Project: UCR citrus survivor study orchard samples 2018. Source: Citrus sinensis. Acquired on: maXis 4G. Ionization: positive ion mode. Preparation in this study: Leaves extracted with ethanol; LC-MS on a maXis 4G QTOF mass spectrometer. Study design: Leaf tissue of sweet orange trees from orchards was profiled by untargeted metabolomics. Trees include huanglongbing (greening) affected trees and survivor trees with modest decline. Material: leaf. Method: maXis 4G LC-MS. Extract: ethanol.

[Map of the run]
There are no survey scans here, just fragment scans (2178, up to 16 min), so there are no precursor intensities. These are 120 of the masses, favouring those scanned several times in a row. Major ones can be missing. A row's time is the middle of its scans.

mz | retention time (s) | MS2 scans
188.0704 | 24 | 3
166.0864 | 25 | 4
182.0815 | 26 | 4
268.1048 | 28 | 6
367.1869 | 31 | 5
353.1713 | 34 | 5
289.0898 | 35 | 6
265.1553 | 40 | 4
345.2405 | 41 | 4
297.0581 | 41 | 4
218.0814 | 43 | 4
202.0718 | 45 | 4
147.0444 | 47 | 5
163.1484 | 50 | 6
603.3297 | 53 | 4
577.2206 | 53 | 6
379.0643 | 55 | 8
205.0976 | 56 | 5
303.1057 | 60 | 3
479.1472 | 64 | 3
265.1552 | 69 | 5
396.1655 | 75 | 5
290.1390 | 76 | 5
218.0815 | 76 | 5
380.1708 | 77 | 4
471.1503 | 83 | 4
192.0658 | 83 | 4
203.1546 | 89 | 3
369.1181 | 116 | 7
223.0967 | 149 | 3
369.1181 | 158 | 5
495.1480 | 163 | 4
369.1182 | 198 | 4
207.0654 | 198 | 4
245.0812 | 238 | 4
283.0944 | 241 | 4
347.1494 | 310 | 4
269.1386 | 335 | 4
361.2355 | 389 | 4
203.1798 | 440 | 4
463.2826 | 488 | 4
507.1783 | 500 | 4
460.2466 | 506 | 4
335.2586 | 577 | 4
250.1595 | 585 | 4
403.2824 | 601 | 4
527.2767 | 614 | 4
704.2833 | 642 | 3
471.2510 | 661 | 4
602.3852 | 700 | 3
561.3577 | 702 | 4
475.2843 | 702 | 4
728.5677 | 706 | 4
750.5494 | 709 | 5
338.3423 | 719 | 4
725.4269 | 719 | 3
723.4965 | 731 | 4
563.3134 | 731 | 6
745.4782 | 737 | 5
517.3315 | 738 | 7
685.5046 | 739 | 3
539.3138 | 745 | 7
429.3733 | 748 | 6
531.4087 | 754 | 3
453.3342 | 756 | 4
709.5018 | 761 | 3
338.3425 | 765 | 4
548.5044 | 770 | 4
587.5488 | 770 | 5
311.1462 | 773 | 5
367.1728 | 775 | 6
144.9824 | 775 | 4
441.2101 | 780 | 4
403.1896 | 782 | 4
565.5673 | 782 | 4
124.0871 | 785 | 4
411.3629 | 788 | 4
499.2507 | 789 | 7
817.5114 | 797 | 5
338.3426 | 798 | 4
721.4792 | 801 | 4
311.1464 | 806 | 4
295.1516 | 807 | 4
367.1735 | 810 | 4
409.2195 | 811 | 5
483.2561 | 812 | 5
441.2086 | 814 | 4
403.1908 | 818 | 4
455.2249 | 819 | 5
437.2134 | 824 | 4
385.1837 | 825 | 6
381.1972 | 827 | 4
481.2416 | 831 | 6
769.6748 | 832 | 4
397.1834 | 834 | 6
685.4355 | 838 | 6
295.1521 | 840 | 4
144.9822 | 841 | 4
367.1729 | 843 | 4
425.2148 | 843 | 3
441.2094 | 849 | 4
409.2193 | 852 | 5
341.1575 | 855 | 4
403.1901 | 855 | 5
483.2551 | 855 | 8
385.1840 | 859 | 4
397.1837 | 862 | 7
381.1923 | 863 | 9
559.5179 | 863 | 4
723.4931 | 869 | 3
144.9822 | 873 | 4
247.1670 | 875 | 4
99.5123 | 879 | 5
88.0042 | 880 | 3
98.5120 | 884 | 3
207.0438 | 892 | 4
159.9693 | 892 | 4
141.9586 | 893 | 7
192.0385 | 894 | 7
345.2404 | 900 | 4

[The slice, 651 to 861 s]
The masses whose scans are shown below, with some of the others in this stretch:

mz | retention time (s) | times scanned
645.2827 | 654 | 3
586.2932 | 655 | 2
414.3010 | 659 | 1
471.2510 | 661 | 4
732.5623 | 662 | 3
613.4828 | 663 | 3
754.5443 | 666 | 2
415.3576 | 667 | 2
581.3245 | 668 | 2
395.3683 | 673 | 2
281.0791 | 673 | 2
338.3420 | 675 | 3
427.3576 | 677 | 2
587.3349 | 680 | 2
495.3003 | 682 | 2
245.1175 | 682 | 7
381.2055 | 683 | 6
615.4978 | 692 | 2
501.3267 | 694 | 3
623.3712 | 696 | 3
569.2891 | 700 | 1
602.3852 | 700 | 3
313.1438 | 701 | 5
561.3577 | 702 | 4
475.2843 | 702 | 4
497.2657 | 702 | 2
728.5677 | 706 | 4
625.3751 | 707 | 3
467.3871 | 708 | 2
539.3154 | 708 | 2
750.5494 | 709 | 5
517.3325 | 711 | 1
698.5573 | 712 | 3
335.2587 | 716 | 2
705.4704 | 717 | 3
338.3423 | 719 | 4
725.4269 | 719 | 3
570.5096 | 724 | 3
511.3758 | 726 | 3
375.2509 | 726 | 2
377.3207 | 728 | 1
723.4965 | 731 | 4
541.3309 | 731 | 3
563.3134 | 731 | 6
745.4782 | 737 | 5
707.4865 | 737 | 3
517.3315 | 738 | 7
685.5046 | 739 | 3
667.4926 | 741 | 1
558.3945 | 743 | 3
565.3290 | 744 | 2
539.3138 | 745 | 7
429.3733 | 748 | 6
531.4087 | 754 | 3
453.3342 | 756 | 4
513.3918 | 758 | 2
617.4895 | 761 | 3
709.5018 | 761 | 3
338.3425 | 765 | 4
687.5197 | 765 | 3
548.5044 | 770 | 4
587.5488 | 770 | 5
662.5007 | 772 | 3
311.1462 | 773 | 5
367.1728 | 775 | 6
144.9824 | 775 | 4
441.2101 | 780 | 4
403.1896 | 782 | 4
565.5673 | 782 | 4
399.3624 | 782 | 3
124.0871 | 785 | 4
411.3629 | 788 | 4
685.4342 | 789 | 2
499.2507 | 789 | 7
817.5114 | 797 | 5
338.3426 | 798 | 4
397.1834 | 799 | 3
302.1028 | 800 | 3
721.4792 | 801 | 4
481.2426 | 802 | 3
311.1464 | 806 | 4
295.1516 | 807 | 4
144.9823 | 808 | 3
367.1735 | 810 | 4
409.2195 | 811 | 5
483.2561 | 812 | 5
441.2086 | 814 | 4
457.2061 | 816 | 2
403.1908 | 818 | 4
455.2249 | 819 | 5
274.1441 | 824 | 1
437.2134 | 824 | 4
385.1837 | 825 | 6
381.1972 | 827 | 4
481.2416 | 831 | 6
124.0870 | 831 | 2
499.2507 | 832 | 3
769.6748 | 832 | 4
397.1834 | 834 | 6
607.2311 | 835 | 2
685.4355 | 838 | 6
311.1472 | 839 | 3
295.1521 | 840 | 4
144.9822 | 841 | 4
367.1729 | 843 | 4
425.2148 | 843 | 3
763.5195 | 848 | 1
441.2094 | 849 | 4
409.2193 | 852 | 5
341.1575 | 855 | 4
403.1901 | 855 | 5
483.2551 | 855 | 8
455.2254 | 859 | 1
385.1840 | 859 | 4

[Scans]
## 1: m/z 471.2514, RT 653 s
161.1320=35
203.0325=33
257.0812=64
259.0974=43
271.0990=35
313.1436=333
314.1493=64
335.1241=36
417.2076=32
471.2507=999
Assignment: Tentative composition C29H36NaO4+. This ion alone may not settle the call. (p = 0.75).
Annotated peaks:
471.2507 C29H36NaO4+ precursor
335.1241 C19H20NaO4+ (C10H16 lost)
313.1436 C19H21O4+ (C10H15Na lost)
259.0974 C15H15O4+
257.0812 C15H13O4+
161.1320 C12H17+

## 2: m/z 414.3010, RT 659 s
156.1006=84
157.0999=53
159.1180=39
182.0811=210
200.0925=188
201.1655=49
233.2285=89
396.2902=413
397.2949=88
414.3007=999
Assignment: Likely formula C26H39NO3 ([M+H]+, ion C26H40NO3+). (p = 0.86).
Chance of each structure for C26H39NO3 [M+H]+:
Myceliothermophin A, CC=C(C)C1C(C)=CC2(C)CC(C)CCC2C1C(=O)C1=CC(O)(CC(C)C)NC1=O 38%
not listed 62%
Annotated peaks:
414.3007 C26H40NO3+ precursor
396.2902 C26H38NO2+ (H2O lost)
182.0811 C9H12NO3+

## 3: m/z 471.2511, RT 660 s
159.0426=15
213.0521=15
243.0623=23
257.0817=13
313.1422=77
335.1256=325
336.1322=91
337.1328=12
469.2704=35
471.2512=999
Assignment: Tentative composition C29H36NaO4+. This ion alone may not settle the call. (p = 0.70).
Annotated peaks:
471.2512 C29H36NaO4+ precursor
336.1322 C19H21NaO4+•
335.1256 C19H20NaO4+ (C10H16 lost)
243.0623 C12H12NaO4+
213.0521 C11H10NaO3+

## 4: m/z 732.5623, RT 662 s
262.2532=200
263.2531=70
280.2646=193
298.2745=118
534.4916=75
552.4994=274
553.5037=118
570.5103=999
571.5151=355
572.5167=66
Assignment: Likely formula C40H77NO10 ([M+H]+, ion C40H78NO10+). (p = 0.95).
Annotated peaks:
570.5103 C34H68NO5+ (C6H10O5 lost)
552.4994 C34H66NO4+ (C6H12O6 lost)
298.2745 C18H36NO2+
262.2532 C18H32N+

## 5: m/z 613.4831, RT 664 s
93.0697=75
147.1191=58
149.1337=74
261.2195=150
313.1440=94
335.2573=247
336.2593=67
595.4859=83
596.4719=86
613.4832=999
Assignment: Likely formula C39H64O5 ([M+H]+, ion C39H65O5+).

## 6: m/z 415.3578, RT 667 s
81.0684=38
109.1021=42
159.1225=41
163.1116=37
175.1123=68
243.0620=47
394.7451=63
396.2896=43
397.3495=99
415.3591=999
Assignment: Tentative composition C28H47O2+.

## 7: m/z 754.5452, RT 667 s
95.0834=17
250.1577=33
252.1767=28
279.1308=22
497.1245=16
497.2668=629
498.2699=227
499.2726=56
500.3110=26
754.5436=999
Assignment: Elutes with scan 4, and together they fit one molecule, C40H77NO10, as [M+H]+ there and [M+Na]+ here. That would make the ion C40H77NNaO10+.

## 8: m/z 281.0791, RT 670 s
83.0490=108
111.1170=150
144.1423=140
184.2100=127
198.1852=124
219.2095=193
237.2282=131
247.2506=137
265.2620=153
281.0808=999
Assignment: Small ions: 111.1170 C8H15+, 83.0490 C5H7O+.

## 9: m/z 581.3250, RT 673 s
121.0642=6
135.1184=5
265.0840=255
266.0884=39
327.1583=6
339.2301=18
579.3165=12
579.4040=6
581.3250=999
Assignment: Tentative composition C36H46NaO5+. (p = 0.68).
Annotated peaks:
581.3250 C36H46NaO5+ precursor
339.2301 C21H32NaO2+
265.0840 C15H14NaO3+

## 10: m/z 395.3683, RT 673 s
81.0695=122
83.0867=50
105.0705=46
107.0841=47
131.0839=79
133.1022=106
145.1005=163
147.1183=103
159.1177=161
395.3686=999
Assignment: The ion is C29H47+. A better scan would help confirm this.

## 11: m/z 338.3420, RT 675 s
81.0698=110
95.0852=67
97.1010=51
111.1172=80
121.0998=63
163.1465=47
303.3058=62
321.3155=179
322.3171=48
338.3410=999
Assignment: Likely formula C22H43NO ([M+H]+, ion C22H44NO+). (p = 0.79).
Annotated peaks:
338.3410 C22H44NO+ precursor
321.3155 C22H41O+ (NH3 lost)
111.1172 C8H15+
97.1010 C7H13+
95.0852 C7H11+
81.0698 C6H9+

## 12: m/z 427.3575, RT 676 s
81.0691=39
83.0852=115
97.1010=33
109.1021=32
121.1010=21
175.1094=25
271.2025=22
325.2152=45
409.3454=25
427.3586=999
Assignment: The ion is C29H47O2+. (p = 0.99).
Chance of each structure for C29H46O2 [M+H]+:
7-Oxostigmasterol, CCC(C=CC(C)C1CCC2C3C(=O)C=C4CC(O)CCC4(C)C3CCC12C)C(C)C 14%
CCC(C)=C(C)CCC(C)C1CCC2C3C(=O)C=C4CC(O)CCC4(C)C3CCC12C 5%
not listed 81%
Annotated peaks:
427.3586 C29H47O2+ precursor
409.3454 C29H45O+ (H2O lost)
121.1010 C9H13+
109.1021 C8H13+
97.1010 C7H13+
83.0852 C6H11+
81.0691 C6H9+

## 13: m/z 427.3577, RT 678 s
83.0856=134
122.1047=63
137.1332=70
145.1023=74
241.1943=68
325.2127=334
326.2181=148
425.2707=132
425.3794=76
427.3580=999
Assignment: Tentative composition C29H47O2+.

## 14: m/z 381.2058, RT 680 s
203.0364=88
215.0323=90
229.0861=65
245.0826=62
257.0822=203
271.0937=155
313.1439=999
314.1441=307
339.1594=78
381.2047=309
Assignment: Tentative composition C24H29O4+. A better scan would help confirm this. (p = 0.80).
Annotated peaks:
381.2047 C24H29O4+ precursor
339.1594 C21H23O4+ (C3H6 lost)
313.1439 C19H21O4+ (C5H8 lost)
229.0861 C14H13O3+ (C10H16O lost)

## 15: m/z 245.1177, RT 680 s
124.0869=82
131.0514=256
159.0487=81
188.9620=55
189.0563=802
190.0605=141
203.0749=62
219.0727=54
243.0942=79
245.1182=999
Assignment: The ion is C15H17O3+.

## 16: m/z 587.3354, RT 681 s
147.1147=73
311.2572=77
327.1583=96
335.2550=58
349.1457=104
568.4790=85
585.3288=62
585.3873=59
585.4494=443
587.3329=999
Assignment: No annotation.

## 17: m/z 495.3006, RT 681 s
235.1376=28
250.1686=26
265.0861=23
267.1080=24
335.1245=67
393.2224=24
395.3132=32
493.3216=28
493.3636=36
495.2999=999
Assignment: The ion is C29H45NaO3P+. This ion alone may not settle the call.

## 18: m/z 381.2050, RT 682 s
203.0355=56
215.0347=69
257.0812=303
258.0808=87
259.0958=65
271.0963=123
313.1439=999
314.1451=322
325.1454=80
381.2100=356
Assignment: Tentative composition C22H30NaO4+. A better scan would help confirm this.

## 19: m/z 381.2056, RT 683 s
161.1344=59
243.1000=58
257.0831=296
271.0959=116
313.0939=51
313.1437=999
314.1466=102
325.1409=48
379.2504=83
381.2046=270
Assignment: Tentative composition C22H30NaO4+. A better scan would help confirm this.

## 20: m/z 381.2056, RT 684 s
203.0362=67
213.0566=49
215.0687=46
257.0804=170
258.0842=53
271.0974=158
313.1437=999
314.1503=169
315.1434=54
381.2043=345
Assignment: Tentative composition C22H30NaO4+. A better scan would help confirm this.

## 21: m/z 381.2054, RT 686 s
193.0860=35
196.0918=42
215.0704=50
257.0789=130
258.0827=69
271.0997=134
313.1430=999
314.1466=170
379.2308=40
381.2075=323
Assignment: Tentative composition C22H30NaO4+. A better scan would help confirm this.

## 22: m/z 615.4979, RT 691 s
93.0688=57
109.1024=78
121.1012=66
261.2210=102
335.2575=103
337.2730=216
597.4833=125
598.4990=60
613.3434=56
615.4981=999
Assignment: Tentative composition C39H67O5+. A better scan would help confirm this.

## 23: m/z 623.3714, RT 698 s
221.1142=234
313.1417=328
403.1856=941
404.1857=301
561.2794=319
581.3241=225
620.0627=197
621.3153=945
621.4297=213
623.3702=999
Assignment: Precursor loses C3H6 to 581.3241.

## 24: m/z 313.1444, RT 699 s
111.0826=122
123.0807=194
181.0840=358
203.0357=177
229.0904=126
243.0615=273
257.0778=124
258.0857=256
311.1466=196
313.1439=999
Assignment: The ion is C19H21O4+. A better scan would help confirm this.

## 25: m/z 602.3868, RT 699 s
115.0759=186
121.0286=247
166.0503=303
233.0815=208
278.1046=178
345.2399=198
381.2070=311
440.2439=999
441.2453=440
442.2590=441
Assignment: Small ions: 115.0759 C6H11O2+.

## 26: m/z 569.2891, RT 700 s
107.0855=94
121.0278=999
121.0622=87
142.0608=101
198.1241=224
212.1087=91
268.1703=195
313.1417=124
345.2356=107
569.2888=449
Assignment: Small ions: 142.0608 C5H8N3O2+, 107.0855 C8H11+.

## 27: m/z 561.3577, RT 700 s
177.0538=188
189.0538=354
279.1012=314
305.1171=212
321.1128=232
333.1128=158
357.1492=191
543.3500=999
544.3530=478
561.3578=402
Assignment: Tentative composition C36H49O5+. (p = 0.60).
Annotated peaks:
561.3578 C36H49O5+ precursor
333.1128 C21H17O4+
321.1128 C20H17O4+
305.1171 C20H17O3+
279.1012 C18H15O3+
189.0538 C11H9O3+
177.0538 C10H9O3+

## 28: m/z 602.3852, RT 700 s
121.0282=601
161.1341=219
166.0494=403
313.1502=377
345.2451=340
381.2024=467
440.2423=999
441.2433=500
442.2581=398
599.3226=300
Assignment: Unassigned.

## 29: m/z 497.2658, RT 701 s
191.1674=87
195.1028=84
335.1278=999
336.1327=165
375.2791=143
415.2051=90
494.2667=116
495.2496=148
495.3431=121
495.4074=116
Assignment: Candidate ion formulas, none certain: C28H37N2O6+, score 0.10.

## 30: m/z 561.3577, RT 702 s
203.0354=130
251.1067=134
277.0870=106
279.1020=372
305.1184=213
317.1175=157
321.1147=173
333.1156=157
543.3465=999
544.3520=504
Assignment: Tentative composition C36H49O5+. (p = 0.60).
Annotated peaks:
543.3465 C36H47O4+ (H2O lost)
317.1175 C21H17O3+
279.1020 C18H15O3+
251.1067 C17H15O2+

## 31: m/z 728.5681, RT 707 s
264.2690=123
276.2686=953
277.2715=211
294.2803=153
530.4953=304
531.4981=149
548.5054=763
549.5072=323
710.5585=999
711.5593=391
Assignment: Lipid HexCer 35:2;O3 (C41H77NO9, [M+H]+); chains and positions are not fixed. (p = 0.97).
Annotated peaks:
710.5585 C41H76NO8+ (H2O lost)
548.5054 C35H66NO3+ (C6H12O6 lost)
276.2686 C19H34N+
264.2690 C18H34N+

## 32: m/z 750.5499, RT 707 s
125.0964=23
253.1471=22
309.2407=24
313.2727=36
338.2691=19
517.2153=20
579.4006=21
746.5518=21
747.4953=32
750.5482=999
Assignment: Elutes with scan 31, and the two masses fit one molecule, C41H77NO9, as [M+H]+ there and [M+Na]+ here. The ion is then C41H77NNaO9+.

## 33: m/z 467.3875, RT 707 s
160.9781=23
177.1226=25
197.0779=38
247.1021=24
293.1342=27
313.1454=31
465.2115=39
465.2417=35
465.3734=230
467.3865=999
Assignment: Not annotated.

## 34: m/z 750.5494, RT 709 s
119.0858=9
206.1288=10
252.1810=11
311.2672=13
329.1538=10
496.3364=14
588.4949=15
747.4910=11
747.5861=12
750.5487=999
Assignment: Comes out with scan 31, and together they fit one molecule, C41H77NO9, as [M+H]+ there and [M+Na]+ here. A weak lead: HexCer 35:2;O3, C41H77NO9, [M+Na]+.

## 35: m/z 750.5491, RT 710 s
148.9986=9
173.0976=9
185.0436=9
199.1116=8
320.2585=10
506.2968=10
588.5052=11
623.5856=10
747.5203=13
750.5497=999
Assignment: Appears at about the same time as scan 31, and the two masses fit one molecule, C41H77NO9, as [M+H]+ there and [M+Na]+ here. The ion is then C41H77NNaO9+.

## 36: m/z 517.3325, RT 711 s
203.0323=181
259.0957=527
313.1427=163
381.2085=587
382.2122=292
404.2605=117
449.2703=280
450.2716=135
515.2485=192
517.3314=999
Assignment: Precursor loses C5H8 to 449.2703.

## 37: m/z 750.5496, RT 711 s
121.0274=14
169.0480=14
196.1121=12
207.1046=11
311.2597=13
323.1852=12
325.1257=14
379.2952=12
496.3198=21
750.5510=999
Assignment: Appears at about the same time as scan 31, and the two masses fit one molecule, C41H77NO9, as [M+H]+ there and [M+Na]+ here. So this ion is probably C41H77NNaO9+.
Annotated peaks:
750.5510 C41H77NNaO9+ precursor
325.1257 C14H22NaO7+
323.1852 C18H27O5+
311.2597 C22H33N+•
207.1046 C15H13N+•
196.1121 C14H14N+
169.0480 C6H10NaO4+
121.0274 C7H5O2+

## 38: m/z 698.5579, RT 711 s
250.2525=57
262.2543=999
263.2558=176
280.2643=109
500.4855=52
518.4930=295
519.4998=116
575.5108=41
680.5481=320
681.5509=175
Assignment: The ion is C40H76NO8+.

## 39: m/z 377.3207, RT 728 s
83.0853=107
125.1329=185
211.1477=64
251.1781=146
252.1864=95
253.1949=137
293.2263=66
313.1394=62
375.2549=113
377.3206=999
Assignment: The ion is C28H41+. (p = 0.99).
Annotated peaks:
377.3206 C28H41+ precursor
293.2263 C22H29+ (C6H12 lost)
253.1949 C19H25+ (C9H16 lost)
252.1864 C19H24+•
211.1477 C16H19+ (C12H22 lost)
125.1329 C9H17+
83.0853 C6H11+

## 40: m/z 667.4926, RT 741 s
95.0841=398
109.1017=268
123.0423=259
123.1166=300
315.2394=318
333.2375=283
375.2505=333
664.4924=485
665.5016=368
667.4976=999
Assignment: Small ions: 123.1166 C9H15+, 109.1017 C8H13+.

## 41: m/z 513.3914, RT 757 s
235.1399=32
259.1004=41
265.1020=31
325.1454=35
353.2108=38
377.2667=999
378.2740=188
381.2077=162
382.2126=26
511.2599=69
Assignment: Tentative composition C31H54NaO4+. (p = 0.57).
Annotated peaks:
377.2667 C21H38NaO4+ (C10H16 lost)

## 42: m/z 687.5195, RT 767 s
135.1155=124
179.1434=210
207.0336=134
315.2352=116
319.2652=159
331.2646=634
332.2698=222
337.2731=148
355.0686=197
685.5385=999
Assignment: Tentative composition C42H71O7+.

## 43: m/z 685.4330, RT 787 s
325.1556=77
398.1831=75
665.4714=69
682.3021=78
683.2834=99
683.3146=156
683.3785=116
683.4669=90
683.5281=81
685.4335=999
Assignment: Tentative composition C42H63NaO4P+. This ion alone may not settle the call.

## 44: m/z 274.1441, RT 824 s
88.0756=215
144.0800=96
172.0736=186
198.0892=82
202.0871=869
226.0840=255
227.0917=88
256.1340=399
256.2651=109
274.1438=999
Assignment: The ion is C16H20NO3+. (p = 0.96).
Chance of each structure:
Edulinine, COc1c(CC(O)C(C)(C)O)c(=O)n(C)c2ccccc12 as [M+H-H2O]+ 21%
Orijanone, COc1c(CC(=O)C(C)C)c(=O)n(C)c2ccccc12 as [M+H]+ 5%
C=C(C)C(O)Cc1c(OC)c2ccccc2n(C)c1=O as [M+H]+ 4%
not listed 70%
Annotated peaks:
274.1438 C16H20NO3+ precursor
256.1340 C16H18NO2+ (H2O lost)
202.0871 C12H12NO2+ (C4H8O lost)
144.0800 C10H10N+ (C6H10O3 lost)
88.0756 C4H10NO+ (C12H10O2 lost)

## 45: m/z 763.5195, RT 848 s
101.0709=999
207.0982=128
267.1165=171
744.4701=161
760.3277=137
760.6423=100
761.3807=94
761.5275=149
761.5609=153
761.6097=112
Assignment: Small ions: 101.0709 C4H9N2O+.

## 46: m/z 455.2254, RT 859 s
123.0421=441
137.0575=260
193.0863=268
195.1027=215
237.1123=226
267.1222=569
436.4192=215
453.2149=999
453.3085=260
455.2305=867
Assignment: No annotation.

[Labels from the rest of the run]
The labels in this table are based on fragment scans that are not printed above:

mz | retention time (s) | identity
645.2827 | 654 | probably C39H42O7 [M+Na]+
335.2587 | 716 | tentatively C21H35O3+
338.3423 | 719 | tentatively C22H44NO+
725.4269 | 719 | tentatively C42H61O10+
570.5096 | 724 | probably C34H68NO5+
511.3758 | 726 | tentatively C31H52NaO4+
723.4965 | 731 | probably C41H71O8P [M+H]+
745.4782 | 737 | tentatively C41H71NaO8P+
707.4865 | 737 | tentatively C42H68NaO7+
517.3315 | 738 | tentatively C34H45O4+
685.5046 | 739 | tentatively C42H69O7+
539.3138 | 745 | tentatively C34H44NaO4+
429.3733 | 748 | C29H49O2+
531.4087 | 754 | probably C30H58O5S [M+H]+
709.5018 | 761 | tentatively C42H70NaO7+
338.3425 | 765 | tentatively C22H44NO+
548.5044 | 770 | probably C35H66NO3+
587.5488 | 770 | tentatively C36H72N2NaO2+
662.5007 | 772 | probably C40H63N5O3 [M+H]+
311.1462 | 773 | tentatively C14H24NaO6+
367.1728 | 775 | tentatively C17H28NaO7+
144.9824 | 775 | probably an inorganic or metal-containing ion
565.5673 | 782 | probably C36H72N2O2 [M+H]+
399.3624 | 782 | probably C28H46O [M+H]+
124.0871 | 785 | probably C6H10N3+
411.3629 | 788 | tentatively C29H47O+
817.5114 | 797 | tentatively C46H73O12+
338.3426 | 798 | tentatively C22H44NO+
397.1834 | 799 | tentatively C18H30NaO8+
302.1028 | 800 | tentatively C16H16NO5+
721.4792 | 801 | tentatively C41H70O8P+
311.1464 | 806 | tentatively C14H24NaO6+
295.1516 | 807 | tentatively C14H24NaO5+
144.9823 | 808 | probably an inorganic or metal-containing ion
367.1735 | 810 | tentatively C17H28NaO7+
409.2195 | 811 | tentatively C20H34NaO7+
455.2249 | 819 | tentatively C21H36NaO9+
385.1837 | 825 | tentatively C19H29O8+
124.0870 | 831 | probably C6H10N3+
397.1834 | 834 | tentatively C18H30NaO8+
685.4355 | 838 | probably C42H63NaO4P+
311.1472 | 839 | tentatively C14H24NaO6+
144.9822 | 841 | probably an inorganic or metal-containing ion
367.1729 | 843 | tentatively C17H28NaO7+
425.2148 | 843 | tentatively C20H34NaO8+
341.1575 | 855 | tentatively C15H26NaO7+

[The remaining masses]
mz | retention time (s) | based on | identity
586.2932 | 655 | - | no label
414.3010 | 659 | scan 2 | probably C26H39NO3 [M+H]+
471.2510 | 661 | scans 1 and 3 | tentatively C29H36NaO4+
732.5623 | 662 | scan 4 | probably C40H77NO10 [M+H]+
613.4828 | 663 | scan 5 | probably C39H64O5 [M+H]+
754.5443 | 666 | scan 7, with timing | probably [M+Na]+ of the molecule that gives 732.5623 (C40H77NO10)
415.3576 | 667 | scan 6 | tentatively C28H47O2+
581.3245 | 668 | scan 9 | tentatively C36H46NaO5+
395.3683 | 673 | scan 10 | probably C29H47+
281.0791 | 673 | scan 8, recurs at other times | no label (perhaps background, or a peak's tail)
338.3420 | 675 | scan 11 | probably C22H43NO [M+H]+
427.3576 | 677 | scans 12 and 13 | C29H47O2+
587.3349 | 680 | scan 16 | no label
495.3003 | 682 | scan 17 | probably C29H45NaO3P+
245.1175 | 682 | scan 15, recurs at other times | probably C15H17O3+ (perhaps background, or a peak's tail)
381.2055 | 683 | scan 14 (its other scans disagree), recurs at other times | tentatively C24H29O4+ (perhaps background, or a peak's tail)
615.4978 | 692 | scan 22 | tentatively C39H67O5+
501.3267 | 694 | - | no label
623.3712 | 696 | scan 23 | no label
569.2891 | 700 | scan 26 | no label
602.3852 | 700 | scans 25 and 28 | no label
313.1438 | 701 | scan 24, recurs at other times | probably C19H21O4+ (perhaps background, or a peak's tail)
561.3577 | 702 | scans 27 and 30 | tentatively C36H49O5+
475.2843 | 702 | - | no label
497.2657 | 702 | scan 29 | no label
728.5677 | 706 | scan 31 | HexCer 35:2;O3, C41H77NO9 [M+H]+
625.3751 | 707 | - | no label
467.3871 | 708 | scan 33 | no label
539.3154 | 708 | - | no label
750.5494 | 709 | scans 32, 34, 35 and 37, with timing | probably [M+Na]+ of the molecule that gives 728.5677 (HexCer 35:2;O3)
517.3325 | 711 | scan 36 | no label
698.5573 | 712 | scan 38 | probably C40H76NO8+
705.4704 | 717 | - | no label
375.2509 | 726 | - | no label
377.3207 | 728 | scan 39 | C28H41+
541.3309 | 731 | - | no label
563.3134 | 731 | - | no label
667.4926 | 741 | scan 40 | no label
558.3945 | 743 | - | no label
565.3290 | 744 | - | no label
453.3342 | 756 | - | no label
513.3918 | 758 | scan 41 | tentatively C31H54NaO4+
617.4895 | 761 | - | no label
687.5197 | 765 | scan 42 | tentatively C42H71O7+
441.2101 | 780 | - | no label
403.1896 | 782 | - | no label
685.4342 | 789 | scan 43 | tentatively C42H63NaO4P+
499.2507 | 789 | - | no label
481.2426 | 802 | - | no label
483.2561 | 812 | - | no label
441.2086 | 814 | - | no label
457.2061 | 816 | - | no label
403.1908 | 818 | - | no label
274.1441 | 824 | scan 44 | C16H20NO3+
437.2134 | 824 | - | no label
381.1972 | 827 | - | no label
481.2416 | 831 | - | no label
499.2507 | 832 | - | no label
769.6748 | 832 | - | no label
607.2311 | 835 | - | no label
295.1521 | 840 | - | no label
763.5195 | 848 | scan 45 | no label
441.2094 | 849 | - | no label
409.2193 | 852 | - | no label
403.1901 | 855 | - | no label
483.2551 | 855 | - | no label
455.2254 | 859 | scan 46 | no label
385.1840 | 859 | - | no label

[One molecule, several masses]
- At 662 s, 2 masses probably come from one molecule, C40H77NO10: 732.5623 [M+H]+ and 754.5443 [M+Na]+.
- At 706 s, 2 masses probably come from one molecule, HexCer 35:2;O3 (C41H77NO9): 728.5677 [M+H]+ and 750.5494 [M+Na]+.